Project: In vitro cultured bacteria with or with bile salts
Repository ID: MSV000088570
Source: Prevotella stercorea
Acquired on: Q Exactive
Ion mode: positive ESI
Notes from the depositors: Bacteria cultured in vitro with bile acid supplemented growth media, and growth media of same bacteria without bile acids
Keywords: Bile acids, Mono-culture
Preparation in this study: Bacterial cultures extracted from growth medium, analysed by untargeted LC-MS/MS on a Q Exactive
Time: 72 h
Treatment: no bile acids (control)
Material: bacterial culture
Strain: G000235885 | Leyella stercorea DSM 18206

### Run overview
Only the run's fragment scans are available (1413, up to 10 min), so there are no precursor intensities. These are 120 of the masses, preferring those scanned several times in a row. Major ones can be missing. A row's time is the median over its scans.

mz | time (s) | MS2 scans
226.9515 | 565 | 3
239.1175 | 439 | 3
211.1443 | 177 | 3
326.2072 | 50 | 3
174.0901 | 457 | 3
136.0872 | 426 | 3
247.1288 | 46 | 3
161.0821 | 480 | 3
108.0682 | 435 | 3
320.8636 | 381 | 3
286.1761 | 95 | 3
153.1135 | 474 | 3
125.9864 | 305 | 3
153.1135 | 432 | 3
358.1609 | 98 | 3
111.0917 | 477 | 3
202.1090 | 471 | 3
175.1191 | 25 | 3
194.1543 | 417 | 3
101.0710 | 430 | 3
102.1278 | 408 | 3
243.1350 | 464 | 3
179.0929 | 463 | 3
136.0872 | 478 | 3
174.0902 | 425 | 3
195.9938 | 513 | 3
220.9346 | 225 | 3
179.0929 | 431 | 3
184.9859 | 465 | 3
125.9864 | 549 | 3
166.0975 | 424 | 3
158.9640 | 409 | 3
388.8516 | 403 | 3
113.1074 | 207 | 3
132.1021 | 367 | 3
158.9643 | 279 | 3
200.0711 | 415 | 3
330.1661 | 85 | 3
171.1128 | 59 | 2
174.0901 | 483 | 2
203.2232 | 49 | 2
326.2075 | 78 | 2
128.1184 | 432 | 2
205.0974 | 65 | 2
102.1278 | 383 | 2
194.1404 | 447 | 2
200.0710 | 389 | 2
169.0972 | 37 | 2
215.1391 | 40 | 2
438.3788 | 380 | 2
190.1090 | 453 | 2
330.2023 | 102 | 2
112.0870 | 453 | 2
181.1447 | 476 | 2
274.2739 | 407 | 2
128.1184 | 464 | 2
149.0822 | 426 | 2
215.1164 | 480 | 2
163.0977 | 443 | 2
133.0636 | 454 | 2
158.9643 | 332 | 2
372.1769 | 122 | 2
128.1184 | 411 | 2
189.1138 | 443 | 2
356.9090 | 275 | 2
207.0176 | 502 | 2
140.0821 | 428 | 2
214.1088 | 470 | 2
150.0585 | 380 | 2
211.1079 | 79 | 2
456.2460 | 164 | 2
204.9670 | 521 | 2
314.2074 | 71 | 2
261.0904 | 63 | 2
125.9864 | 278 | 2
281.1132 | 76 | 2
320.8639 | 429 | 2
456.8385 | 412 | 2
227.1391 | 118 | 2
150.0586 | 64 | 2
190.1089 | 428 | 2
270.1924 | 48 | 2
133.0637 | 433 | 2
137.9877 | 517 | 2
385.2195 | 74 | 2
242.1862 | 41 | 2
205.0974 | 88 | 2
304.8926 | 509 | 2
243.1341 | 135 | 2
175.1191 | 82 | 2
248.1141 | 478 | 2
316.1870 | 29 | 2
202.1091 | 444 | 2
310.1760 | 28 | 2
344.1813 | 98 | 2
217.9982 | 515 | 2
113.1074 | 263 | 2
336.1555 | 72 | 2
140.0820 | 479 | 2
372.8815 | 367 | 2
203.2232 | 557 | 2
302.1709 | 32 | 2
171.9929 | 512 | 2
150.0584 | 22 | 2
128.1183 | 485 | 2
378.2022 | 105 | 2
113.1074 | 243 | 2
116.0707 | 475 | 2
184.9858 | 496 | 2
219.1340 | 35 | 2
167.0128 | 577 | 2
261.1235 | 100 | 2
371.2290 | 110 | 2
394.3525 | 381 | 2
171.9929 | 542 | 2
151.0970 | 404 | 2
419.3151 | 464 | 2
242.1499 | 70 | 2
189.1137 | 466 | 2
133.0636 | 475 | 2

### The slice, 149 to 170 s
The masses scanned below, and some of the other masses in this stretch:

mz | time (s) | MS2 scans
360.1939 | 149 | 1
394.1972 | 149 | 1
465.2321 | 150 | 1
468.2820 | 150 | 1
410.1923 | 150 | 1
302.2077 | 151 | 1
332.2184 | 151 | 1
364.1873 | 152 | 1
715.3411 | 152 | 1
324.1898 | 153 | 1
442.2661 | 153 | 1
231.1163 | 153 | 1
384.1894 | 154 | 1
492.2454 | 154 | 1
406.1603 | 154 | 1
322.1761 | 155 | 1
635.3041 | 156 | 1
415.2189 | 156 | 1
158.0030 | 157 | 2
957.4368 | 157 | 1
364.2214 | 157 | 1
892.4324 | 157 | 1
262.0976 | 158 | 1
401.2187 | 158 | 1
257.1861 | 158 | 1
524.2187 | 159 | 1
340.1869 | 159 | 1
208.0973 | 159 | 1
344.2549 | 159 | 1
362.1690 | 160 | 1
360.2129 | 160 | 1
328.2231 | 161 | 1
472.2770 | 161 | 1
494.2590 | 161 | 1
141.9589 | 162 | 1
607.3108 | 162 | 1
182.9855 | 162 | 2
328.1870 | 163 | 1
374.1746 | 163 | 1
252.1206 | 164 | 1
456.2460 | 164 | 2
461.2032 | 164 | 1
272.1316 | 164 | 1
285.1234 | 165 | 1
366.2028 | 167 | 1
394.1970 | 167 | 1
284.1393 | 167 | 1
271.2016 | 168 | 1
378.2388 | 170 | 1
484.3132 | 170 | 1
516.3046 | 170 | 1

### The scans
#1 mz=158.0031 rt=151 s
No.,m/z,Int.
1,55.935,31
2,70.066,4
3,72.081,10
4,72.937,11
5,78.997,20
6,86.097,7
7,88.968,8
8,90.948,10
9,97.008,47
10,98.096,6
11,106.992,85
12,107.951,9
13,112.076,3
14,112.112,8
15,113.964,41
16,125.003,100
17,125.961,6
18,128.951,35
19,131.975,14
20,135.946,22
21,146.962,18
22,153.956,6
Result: Formula: undetermined. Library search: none.

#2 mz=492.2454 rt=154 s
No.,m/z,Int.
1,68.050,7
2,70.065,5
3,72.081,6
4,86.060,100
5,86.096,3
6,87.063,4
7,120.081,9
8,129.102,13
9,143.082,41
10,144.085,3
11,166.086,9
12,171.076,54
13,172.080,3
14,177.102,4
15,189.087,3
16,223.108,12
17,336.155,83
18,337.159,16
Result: Ion C23H34N5O7+, likely [M+H]+ of C23H33N5O7; structure open. Class: Carboxylic acids and derivatives.
Fragment ions:
  m/z 68.050 C4H6N+
  m/z 70.065 C4H8N+
  m/z 72.081 C4H10N+
  m/z 86.060 C4H8NO+
  m/z 120.081 C8H10N+
  m/z 129.102 C6H13N2O+
  m/z 143.082 C6H11N2O2+
  m/z 166.086 C9H12NO2+
  m/z 171.076 C7H11N2O3+
  m/z 223.108 C11H15N2O3+
  m/z 336.155 C16H22N3O5+
Ranked candidates for C23H33N5O7 [M+H]+:
  CC(C)C(NC(=O)CN)C(=O)N1CC(O)CC1C(=O)NCC(=O)NC(Cc1ccccc1)C(=O)O (in silico), p=19%
  none of these, p=81%

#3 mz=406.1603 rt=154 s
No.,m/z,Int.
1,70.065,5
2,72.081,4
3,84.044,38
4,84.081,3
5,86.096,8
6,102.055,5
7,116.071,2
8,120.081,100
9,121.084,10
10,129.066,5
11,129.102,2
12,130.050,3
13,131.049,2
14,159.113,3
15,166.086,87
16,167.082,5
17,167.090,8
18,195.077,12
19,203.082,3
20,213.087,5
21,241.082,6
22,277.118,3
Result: The ion is C19H24N3O7+. Class: Carboxylic acids and derivatives.
Fragment ions:
  m/z 70.065 C4H8N+
  m/z 84.044 C4H6NO+
  m/z 86.096 C5H12N+
  m/z 102.055 C4H8NO2+
  m/z 120.081 C8H10N+
  m/z 129.066 C5H9N2O2+
  m/z 166.086 C9H12NO2+
  m/z 167.082 C8H11N2O2+
  m/z 195.077 C9H11N2O3+
  m/z 213.087 C9H13N2O4+
  m/z 241.082 C10H13N2O5+

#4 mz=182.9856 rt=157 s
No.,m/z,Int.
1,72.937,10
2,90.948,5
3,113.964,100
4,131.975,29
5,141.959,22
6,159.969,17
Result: Reads as inorganic or metal-containing ion.

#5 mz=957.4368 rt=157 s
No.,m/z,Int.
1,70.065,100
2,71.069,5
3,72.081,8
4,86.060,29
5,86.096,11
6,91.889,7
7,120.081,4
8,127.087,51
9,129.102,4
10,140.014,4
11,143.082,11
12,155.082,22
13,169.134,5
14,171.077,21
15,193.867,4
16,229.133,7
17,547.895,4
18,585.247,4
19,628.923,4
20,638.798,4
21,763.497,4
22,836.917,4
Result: Fragments with one fitting formula: 171.077 C7H11N2O3+, 169.134 C9H17N2O+, 155.082 C7H11N2O2+, 143.082 C6H11N2O2+, 127.087 C6H11N2O+, 86.096 C5H12N+, 86.060 C4H8NO+, 72.081 C4H10N+, 70.065 C4H8N+. Formula: undetermined. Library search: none.

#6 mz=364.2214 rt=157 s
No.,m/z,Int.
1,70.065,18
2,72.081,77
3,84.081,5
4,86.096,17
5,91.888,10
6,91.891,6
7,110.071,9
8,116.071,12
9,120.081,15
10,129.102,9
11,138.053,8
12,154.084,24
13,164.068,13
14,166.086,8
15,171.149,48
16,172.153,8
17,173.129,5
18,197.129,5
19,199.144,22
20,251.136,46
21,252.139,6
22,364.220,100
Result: Fragments with one fitting formula: 173.129 C8H17N2O2+, 171.149 C9H19N2O+, 129.102 C6H13N2O+, 120.081 C8H10N+, 116.071 C5H10NO2+, 110.071 C5H8N3+, 86.096 C5H12N+, 84.081 C5H10N+, 72.081 C4H10N+, 70.065 C4H8N+. Formula: undetermined. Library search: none.

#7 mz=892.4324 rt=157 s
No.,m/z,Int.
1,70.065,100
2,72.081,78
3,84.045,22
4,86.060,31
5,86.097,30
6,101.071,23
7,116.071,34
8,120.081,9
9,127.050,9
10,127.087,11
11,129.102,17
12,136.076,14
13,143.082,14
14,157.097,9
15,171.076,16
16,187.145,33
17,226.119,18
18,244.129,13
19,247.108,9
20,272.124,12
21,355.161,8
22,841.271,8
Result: Fragments with one fitting formula: 171.076 C7H11N2O3+, 157.097 C7H13N2O2+, 143.082 C6H11N2O2+, 136.076 C8H10NO+, 129.102 C6H13N2O+, 127.087 C6H11N2O+, 127.050 C5H7N2O2+, 120.081 C8H10N+, 116.071 C5H10NO2+, 101.071 C4H9N2O+, 86.097 C5H12N+, 86.060 C4H8NO+, 84.045 C4H6NO+, 72.081 C4H10N+, 70.065 C4H8N+. Formula: undetermined. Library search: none.

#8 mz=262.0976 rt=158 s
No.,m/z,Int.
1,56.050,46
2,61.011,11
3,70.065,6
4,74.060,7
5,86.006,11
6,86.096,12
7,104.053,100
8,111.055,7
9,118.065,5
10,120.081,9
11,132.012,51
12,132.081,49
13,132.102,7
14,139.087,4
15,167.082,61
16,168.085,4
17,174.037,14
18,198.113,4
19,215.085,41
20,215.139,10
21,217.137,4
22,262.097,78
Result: Fragments with one fitting formula: 167.082 C8H11N2O2+, 132.081 C9H10N+, 120.081 C8H10N+, 111.055 C5H7N2O+, 70.065 C4H8N+, 56.050 C3H6N+. Formula: undetermined. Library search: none.

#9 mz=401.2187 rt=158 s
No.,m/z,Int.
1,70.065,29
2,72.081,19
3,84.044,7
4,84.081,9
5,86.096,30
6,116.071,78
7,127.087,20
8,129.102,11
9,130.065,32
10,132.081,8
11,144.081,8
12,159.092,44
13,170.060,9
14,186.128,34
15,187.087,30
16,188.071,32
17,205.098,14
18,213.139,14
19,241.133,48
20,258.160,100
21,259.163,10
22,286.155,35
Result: Likely CC(C)C(NC(=O)C(N)Cc1c[nH]c2ccccc12)C(=O)N1CCCC1C(=O)O or a close isomer (C21H28N4O4, [M+H]+). Class: Carboxylic acids and derivatives.
Fragment ions:
  m/z 70.065 C4H8N+
  m/z 72.081 C4H10N+
  m/z 84.044 C4H6NO+
  m/z 84.081 C5H10N+
  m/z 86.096 C5H12N+
  m/z 116.071 C5H10NO2+
  m/z 127.087 C6H11N2O+
  m/z 129.102 C6H13N2O+
  m/z 130.065 C9H8N+
  m/z 132.081 C9H10N+
  m/z 144.081 C10H10N+
  m/z 159.092 C10H11N2+
  m/z 170.060 C11H8NO+
  m/z 186.128 C13H16N+
  m/z 187.087 C11H11N2O+
  m/z 188.071 C11H10NO2+
  m/z 205.098 C11H13N2O2+
  m/z 213.139 C14H17N2+
  m/z 241.133 C15H17N2O+
  m/z 258.160 C15H20N3O+
  m/z 286.155 C16H20N3O2+

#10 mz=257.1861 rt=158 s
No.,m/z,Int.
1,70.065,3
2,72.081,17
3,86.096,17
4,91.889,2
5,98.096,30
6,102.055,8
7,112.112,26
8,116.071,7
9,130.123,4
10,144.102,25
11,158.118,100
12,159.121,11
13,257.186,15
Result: Ion C13H25N2O3+, likely [M+H]+ of C13H24N2O3; structure open. Class: Carboxylic acids and derivatives.
Fragment ions:
  m/z 72.081 C4H10N+
  m/z 86.096 C5H12N+
  m/z 98.096 C6H12N+
  m/z 102.055 C4H8NO2+
  m/z 112.112 C7H14N+
  m/z 116.071 C5H10NO2+
  m/z 130.123 C7H16NO+
  m/z 144.102 C7H14NO2+
  m/z 158.118 C8H16NO2+ loss of C5H9NO
  m/z 257.186 C13H25N2O3+ precursor
Ranked candidates for C13H24N2O3 [M+H]+:
  CC(C)CC(NC(C)C(=O)N1CCCC1)C(=O)O, p=45%
  none of these, p=55%

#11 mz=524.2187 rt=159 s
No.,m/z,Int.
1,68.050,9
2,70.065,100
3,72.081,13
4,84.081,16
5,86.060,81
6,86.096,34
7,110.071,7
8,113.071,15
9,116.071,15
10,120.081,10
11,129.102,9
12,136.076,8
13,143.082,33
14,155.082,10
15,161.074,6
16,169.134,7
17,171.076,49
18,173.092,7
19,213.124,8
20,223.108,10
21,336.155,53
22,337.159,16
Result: Ion C23H34N5O7S+, likely [M+H]+ of C23H33N5O7S; structure open.
Fragment ions:
  m/z 68.050 C4H6N+
  m/z 70.065 C4H8N+
  m/z 72.081 C4H10N+
  m/z 84.081 C5H10N+
  m/z 86.060 C4H8NO+
  m/z 86.096 C5H12N+
  m/z 110.071 C5H8N3+
  m/z 113.071 C5H9N2O+
  m/z 116.071 C5H10NO2+
  m/z 120.081 C8H10N+
  m/z 129.102 C6H13N2O+
  m/z 136.076 C8H10NO+
  m/z 143.082 C6H11N2O2+
  m/z 155.082 C7H11N2O2+
  m/z 161.074 C6H13N2OS+
  m/z 169.134 C9H17N2O+
  m/z 171.076 C7H11N2O3+
  m/z 173.092 C7H13N2O3+
  m/z 213.124 C10H17N2O3+
  m/z 223.108 C11H15N2O3+
  m/z 336.155 C16H22N3O5+
Ranked candidates for C23H33N5O7S [M+H]+:
  CSCCC(NC(=O)CN)C(=O)N1CC(O)CC1C(=O)NCC(=O)NC(Cc1ccccc1)C(=O)O (in silico), p=22%
  none of these, p=78%

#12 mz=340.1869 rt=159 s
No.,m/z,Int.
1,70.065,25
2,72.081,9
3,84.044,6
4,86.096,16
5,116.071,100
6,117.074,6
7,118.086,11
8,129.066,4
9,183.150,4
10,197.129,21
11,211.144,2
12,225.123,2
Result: Tentatively CCC(C)C(NC(=O)C1CCC(=O)N1)C(=O)N1CCCC1C(=O)O or a related isomer (C16H25N3O5, [M+H]+).
Fragment ions:
  m/z 70.065 C4H8N+
  m/z 72.081 C4H10N+
  m/z 84.044 C4H6NO+
  m/z 86.096 C5H12N+
  m/z 116.071 C5H10NO2+
  m/z 118.086 C5H12NO2+
  m/z 129.066 C5H9N2O2+
  m/z 183.150 C10H19N2O+
  m/z 197.129 C10H17N2O2+

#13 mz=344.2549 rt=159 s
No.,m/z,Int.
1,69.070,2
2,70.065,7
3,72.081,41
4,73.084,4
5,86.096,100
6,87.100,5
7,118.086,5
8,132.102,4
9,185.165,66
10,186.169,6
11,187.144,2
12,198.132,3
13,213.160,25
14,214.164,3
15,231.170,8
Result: Ion C17H34N3O4+, likely [M+H]+ of C17H33N3O4; structure open. Class: Polypeptides.
Fragment ions:
  m/z 70.065 C4H8N+
  m/z 72.081 C4H10N+
  m/z 86.096 C5H12N+
  m/z 118.086 C5H12NO2+
  m/z 132.102 C6H14NO2+
  m/z 185.165 C10H21N2O+
  m/z 213.160 C11H21N2O2+
  m/z 231.170 C11H23N2O3+
Ranked candidates for C17H33N3O4 [M+H]+:
  Val-Ile-Ile, CCC(C)C(NC(=O)C(NC(=O)C(N)C(C)C)C(C)CC)C(=O)O, p=6%
  Val-Ile-Leu, CCC(C)C(NC(=O)C(N)C(C)C)C(=O)NC(CC(C)C)C(=O)O, p=4%
  Val-Leu-Ile, CCC(C)C(NC(=O)C(CC(C)C)NC(=O)C(N)C(C)C)C(=O)O, p=3%
  none of these, p=87%

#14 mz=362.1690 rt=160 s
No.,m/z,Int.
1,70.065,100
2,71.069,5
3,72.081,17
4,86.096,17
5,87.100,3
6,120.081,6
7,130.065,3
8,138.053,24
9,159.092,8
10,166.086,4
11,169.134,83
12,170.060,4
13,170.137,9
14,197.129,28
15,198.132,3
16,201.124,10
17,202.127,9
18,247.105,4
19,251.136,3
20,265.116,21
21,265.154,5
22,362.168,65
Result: Elutes with scan 12, and the two masses fit one molecule, C16H25N3O5, as [M+H]+ there and [M+Na]+ here. Tentatively CCC(C)C(NC(=O)C1CCC(=O)N1)C(=O)N1CCCC1C(=O)O or a related isomer (C16H25N3O5, [M+Na]+). Another ion of the same compound would help confirm this.
Fragment ions:
  m/z 70.065 C4H8N+
  m/z 72.081 C4H10N+
  m/z 86.096 C5H12N+
  m/z 120.081 C8H10N+
  m/z 138.053 C5H9NNaO2+
  m/z 159.092 C10H11N2+
  m/z 166.086 C9H12NO2+
  m/z 169.134 C9H17N2O+
  m/z 170.060 C11H8NO+
  m/z 197.129 C10H17N2O2+
  m/z 201.124 C9H17N2O3+
  m/z 247.105 C11H16N2NaO3+
  m/z 265.116 C11H18N2NaO4+ loss of C5H7NO
  m/z 265.154 C14H21N2O3+ loss of C2H4NNaO2
  m/z 362.168 C16H25N3NaO5+ precursor

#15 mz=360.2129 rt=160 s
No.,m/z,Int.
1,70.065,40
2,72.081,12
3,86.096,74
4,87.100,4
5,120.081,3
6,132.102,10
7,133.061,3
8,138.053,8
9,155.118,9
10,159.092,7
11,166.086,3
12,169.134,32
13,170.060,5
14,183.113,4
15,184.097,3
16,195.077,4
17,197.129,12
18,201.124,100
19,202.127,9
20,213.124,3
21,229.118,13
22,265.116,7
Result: Tentatively Asp-Ile-Ile, CCC(C)C(NC(=O)C(NC(=O)C(N)CC(=O)O)C(C)CC)C(=O)O or a related isomer (C16H29N3O6, [M+H]+).
Fragment ions:
  m/z 70.065 C4H8N+
  m/z 72.081 C4H10N+
  m/z 86.096 C5H12N+
  m/z 132.102 C6H14NO2+
  m/z 155.118 C8H15N2O+
  m/z 159.092 C10H11N2+
  m/z 169.134 C9H17N2O+
  m/z 170.060 C11H8NO+
  m/z 197.129 C10H17N2O2+
  m/z 201.124 C9H17N2O3+
  m/z 229.118 C10H17N2O4+

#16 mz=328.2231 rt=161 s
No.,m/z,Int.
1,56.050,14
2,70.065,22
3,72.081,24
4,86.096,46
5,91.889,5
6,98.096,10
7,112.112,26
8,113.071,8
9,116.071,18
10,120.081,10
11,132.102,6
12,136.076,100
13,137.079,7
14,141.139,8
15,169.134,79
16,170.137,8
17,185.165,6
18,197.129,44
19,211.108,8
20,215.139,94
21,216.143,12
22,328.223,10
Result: Ion C16H30N3O4+, likely [M+H]+ of C16H29N3O4; structure open. Class: Carboxylic acids and derivatives.
Fragment ions:
  m/z 56.050 C3H6N+
  m/z 70.065 C4H8N+
  m/z 72.081 C4H10N+
  m/z 86.096 C5H12N+
  m/z 98.096 C6H12N+
  m/z 112.112 C7H14N+
  m/z 113.071 C5H9N2O+
  m/z 116.071 C5H10NO2+
  m/z 120.081 C8H10N+
  m/z 132.102 C6H14NO2+
  m/z 136.076 C8H10NO+
  m/z 141.139 C8H17N2+
  m/z 169.134 C9H17N2O+
  m/z 185.165 C10H21N2O+
  m/z 197.129 C10H17N2O2+
  m/z 211.108 C10H15N2O3+
  m/z 215.139 C10H19N2O3+
  m/z 328.223 C16H30N3O4+ precursor

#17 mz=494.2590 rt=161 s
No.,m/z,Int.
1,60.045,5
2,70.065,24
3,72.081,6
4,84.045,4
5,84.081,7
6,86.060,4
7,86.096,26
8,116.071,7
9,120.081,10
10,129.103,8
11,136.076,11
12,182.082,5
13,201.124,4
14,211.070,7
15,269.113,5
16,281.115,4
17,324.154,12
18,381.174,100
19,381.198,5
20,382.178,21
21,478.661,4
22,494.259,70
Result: Ion C21H37N5NaO7+, likely [M+Na]+ of C21H37N5O7; structure open. Class: Carboxylic acids and derivatives. Another ion of the same compound would help confirm this.
Fragment ions:
  m/z 60.045 C2H6NO+
  m/z 70.065 C4H8N+
  m/z 72.081 C4H10N+
  m/z 84.045 C4H6NO+
  m/z 84.081 C5H10N+
  m/z 86.096 C5H12N+
  m/z 116.071 C5H10NO2+
  m/z 120.081 C8H10N+
  m/z 129.103 C6H13N2O+
  m/z 136.076 C8H10NO+
  m/z 182.082 C9H12NO3+
  m/z 269.113 C12H17N2O5+
  m/z 324.154 C13H23N3NaO5+
  m/z 381.174 C15H26N4NaO6+
  m/z 494.259 C21H37N5NaO7+ precursor

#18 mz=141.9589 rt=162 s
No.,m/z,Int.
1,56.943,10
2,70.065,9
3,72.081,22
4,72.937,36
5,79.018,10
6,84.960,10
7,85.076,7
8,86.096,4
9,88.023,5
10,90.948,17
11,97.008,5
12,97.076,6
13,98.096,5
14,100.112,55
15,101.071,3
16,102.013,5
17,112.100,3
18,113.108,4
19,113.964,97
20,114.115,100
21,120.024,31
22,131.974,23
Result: Reads as inorganic or metal-containing ion.

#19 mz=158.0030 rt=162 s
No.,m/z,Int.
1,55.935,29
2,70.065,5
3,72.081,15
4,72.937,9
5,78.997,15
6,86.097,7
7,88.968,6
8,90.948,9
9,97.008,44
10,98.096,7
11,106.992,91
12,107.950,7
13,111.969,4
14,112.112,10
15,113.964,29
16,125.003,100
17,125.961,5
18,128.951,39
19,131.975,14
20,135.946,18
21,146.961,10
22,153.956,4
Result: Formula: undetermined. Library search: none.

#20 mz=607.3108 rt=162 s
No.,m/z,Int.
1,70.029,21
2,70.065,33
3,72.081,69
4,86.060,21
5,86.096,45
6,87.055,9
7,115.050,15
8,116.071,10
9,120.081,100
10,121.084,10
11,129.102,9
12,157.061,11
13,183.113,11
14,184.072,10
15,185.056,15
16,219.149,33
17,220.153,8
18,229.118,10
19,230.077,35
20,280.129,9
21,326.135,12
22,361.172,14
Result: Ion C28H43N6O9+, likely [M+H]+ of C28H42N6O9; structure open.
Fragment ions:
  m/z 70.029 C3H4NO+
  m/z 70.065 C4H8N+
  m/z 72.081 C4H10N+
  m/z 86.060 C4H8NO+
  m/z 86.096 C5H12N+
  m/z 87.055 C3H7N2O+
  m/z 115.050 C4H7N2O2+
  m/z 116.071 C5H10NO2+
  m/z 120.081 C8H10N+
  m/z 129.102 C6H13N2O+
  m/z 157.061 C6H9N2O3+
  m/z 183.113 C9H15N2O2+
  m/z 185.056 C7H9N2O4+
  m/z 219.149 C13H19N2O+
  m/z 229.118 C10H17N2O4+
  m/z 230.077 C8H12N3O5+
  m/z 280.129 C13H18N3O4+
  m/z 326.135 C14H20N3O6+
  m/z 361.172 C14H25N4O7+
Ranked candidates for C28H42N6O9 [M+H]+:
  CCC(C)C(NC(=O)C(CC(=O)O)NC(=O)C(CC(N)=O)NC(=O)C(NC(=O)C(N)Cc1ccccc1)C(C)C)C(=O)O (in silico), p=7%
  CC(C)CC(NC(=O)C(CC(=O)O)NC(=O)C(CC(N)=O)NC(=O)C(NC(=O)C(N)Cc1ccccc1)C(C)C)C(=O)O (in silico), p=4%
  none of these, p=89%

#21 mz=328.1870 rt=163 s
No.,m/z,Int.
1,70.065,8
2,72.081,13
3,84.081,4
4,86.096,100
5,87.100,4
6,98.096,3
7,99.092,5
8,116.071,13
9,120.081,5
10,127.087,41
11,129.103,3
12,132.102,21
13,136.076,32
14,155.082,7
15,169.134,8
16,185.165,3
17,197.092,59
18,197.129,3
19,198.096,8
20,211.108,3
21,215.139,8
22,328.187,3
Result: Ion C15H26N3O5+, likely [M+H]+ of C15H25N3O5; structure open.
Fragment ions:
  m/z 70.065 C4H8N+
  m/z 72.081 C4H10N+
  m/z 86.096 C5H12N+
  m/z 99.092 C5H11N2+
  m/z 116.071 C5H10NO2+
  m/z 120.081 C8H10N+
  m/z 127.087 C6H11N2O+
  m/z 132.102 C6H14NO2+
  m/z 136.076 C8H10NO+
  m/z 155.082 C7H11N2O2+
  m/z 169.134 C9H17N2O+
  m/z 197.092 C9H13N2O3+
  m/z 215.139 C10H19N2O3+
  m/z 328.187 C15H26N3O5+ precursor
Ranked candidates for C15H25N3O5 [M+H]+:
  CCC(C)C(NC(=O)CC1N=C(O)C(C(C)C)N=C1O)C(=O)O (in silico), p=8%
  CC(C)CC(NC(=O)CC1N=C(O)C(C(C)C)N=C1O)C(=O)O (in silico), p=6%
  none of these, p=86%

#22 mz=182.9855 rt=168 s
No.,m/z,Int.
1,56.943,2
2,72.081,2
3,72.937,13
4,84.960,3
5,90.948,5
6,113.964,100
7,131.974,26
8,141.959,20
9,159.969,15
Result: Reads as inorganic or metal-containing ion.

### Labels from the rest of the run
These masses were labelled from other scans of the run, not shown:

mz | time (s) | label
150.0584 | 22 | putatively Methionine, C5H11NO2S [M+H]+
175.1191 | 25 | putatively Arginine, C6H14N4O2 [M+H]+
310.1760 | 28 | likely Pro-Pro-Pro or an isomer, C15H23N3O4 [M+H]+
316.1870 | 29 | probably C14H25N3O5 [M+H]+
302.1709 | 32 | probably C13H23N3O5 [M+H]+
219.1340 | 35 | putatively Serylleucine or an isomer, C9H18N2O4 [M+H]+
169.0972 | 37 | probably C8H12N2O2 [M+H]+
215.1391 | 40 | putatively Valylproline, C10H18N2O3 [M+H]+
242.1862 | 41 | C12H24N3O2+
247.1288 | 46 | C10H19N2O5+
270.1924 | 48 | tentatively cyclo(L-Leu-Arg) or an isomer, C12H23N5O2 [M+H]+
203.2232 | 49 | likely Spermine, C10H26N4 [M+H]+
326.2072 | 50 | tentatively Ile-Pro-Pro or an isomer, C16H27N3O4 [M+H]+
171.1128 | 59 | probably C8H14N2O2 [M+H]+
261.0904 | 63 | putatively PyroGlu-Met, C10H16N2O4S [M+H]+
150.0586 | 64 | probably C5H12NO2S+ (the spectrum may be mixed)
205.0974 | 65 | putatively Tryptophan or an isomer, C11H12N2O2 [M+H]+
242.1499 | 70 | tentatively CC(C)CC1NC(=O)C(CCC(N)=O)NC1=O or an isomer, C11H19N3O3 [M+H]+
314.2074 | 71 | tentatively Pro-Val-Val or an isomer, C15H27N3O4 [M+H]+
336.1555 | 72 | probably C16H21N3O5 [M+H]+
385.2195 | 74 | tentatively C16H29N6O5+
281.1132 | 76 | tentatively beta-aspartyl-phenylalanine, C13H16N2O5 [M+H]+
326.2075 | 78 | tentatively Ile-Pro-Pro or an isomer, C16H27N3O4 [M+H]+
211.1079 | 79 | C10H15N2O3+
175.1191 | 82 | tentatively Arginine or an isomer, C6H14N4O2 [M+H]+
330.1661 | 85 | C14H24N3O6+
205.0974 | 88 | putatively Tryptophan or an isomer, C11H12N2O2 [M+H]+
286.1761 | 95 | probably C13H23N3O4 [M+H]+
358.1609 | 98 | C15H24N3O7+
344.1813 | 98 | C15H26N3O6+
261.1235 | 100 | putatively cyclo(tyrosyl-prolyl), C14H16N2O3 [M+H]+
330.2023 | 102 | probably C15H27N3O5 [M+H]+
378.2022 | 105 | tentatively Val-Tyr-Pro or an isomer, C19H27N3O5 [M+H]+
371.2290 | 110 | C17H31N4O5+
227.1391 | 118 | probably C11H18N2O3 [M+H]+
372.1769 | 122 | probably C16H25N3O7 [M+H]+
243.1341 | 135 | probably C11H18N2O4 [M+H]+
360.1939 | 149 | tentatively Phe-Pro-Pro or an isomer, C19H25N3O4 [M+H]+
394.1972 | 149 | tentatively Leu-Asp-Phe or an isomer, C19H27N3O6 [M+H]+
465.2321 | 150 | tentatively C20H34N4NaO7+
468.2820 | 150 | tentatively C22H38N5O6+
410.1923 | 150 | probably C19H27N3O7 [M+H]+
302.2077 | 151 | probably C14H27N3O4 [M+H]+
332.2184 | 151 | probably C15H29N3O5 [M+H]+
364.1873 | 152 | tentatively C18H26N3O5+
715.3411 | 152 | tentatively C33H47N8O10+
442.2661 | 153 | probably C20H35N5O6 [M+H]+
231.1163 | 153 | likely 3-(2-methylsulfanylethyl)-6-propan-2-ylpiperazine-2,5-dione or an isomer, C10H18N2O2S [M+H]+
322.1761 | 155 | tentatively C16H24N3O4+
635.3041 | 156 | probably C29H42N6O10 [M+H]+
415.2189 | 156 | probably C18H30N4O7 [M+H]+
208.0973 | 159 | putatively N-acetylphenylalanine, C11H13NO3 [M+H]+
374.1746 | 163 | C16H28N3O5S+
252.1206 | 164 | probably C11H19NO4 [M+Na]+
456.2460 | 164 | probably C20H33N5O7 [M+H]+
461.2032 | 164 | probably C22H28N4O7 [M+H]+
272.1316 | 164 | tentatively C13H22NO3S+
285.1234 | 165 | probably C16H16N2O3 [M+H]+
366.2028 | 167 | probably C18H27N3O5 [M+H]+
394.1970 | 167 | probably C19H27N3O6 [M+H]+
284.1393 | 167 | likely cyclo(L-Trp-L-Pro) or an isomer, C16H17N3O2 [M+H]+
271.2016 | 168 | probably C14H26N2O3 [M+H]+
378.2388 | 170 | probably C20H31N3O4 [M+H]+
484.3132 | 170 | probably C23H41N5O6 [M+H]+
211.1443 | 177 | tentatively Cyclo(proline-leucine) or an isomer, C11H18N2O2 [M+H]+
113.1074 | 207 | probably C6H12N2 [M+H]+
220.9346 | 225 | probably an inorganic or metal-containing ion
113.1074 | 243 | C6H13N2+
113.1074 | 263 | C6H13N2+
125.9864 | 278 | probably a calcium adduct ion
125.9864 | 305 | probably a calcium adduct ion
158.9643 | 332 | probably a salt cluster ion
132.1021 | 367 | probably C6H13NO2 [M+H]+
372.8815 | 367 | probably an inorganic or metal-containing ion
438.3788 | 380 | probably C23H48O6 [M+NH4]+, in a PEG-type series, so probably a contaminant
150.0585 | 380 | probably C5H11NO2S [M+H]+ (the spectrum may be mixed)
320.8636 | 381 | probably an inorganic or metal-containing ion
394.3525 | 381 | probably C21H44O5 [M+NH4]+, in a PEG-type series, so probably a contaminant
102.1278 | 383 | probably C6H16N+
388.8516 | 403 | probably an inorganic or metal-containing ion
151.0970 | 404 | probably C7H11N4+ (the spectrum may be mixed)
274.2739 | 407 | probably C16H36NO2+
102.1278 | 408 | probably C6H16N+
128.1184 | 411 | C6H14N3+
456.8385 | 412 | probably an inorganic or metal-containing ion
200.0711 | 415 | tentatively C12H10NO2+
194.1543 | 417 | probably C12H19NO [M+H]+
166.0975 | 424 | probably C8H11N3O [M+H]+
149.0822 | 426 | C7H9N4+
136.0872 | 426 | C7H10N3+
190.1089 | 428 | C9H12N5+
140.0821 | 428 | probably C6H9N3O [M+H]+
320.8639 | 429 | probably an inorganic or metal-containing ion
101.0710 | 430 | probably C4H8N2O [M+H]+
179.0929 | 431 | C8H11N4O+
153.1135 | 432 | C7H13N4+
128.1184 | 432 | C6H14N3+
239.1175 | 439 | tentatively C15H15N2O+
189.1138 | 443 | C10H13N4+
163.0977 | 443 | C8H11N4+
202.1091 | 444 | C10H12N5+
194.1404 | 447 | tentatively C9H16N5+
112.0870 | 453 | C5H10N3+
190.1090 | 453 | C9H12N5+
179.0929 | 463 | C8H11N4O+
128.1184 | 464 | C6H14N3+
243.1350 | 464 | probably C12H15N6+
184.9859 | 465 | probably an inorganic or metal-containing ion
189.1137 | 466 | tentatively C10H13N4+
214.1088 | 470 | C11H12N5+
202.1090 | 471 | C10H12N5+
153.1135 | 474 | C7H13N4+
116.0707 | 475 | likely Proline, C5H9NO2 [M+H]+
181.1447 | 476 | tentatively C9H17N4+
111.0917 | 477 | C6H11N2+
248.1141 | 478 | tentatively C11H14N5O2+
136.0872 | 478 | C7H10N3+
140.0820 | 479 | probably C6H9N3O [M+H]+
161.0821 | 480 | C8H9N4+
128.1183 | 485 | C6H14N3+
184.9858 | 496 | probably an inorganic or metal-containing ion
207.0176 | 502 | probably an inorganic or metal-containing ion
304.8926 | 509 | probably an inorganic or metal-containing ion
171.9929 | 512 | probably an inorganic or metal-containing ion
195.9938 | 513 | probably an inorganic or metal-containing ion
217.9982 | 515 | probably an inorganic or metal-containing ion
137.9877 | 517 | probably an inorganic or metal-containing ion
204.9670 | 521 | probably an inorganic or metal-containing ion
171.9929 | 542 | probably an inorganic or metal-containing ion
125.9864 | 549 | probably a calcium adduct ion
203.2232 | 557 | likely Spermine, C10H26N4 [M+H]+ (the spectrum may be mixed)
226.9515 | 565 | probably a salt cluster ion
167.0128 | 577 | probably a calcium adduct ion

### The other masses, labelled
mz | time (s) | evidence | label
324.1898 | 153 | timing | probably [M+Na]+ of the molecule that gives 302.2077 (C14H27N3O4)
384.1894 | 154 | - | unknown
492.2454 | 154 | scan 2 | probably C23H33N5O7 [M+H]+
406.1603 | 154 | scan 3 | C19H24N3O7+
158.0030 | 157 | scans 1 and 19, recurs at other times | unknown (perhaps background, or a peak's tail)
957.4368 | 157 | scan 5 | unknown
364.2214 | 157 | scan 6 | unknown
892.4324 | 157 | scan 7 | unknown
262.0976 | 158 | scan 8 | unknown
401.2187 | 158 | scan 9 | likely CC(C)C(NC(=O)C(N)Cc1c[nH]c2ccccc12)C(=O)N1CCCC1C(=O)O or an isomer, C21H28N4O4 [M+H]+
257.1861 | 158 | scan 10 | probably C13H24N2O3 [M+H]+
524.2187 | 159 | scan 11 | probably C23H33N5O7S [M+H]+
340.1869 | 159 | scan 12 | tentatively CCC(C)C(NC(=O)C1CCC(=O)N1)C(=O)N1CCCC1C(=O)O or an isomer, C16H25N3O5 [M+H]+
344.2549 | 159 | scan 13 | probably C17H33N3O4 [M+H]+
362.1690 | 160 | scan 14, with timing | probably [M+Na]+ of the molecule that gives 340.1869 (tentatively CCC(C)C(NC(=O)C1CCC(=O)N1)C(=O)N1CCCC1C(=O)O or an isomer)
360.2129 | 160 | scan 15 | tentatively Asp-Ile-Ile or an isomer, C16H29N3O6 [M+H]+
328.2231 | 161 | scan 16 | probably C16H29N3O4 [M+H]+
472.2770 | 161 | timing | probably [M+H]+ of the molecule that gives 494.2590 (C21H37N5O7)
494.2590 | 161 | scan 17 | probably C21H37N5O7 [M+Na]+
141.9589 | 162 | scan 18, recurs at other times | probably an inorganic or metal-containing ion (perhaps background, or a peak's tail)
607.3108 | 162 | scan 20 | probably C28H42N6O9 [M+H]+
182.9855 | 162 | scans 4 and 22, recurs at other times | probably an inorganic or metal-containing ion (perhaps background, or a peak's tail)
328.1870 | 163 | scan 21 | probably C15H25N3O5 [M+H]+
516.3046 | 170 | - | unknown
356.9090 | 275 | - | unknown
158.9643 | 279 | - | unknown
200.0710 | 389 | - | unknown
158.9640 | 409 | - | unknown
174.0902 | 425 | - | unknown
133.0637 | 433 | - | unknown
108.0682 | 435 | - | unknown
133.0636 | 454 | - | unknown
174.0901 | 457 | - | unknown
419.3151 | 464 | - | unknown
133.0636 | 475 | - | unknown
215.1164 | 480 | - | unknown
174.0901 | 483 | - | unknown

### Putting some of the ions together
- At 151 s, 2 masses probably come from one molecule, C14H27N3O4: 302.2077 [M+H]+ and 324.1898 [M+Na]+.
- At 159 s, 2 masses probably come from one molecule, tentatively CCC(C)C(NC(=O)C1CCC(=O)N1)C(=O)N1CCCC1C(=O)O or an isomer (C16H25N3O5): 340.1869 [M+H]+ and 362.1690 [M+Na]+.
- At 161 s, 2 masses probably come from one molecule, C21H37N5O7: 494.2590 [M+Na]+ and 472.2770 [M+H]+.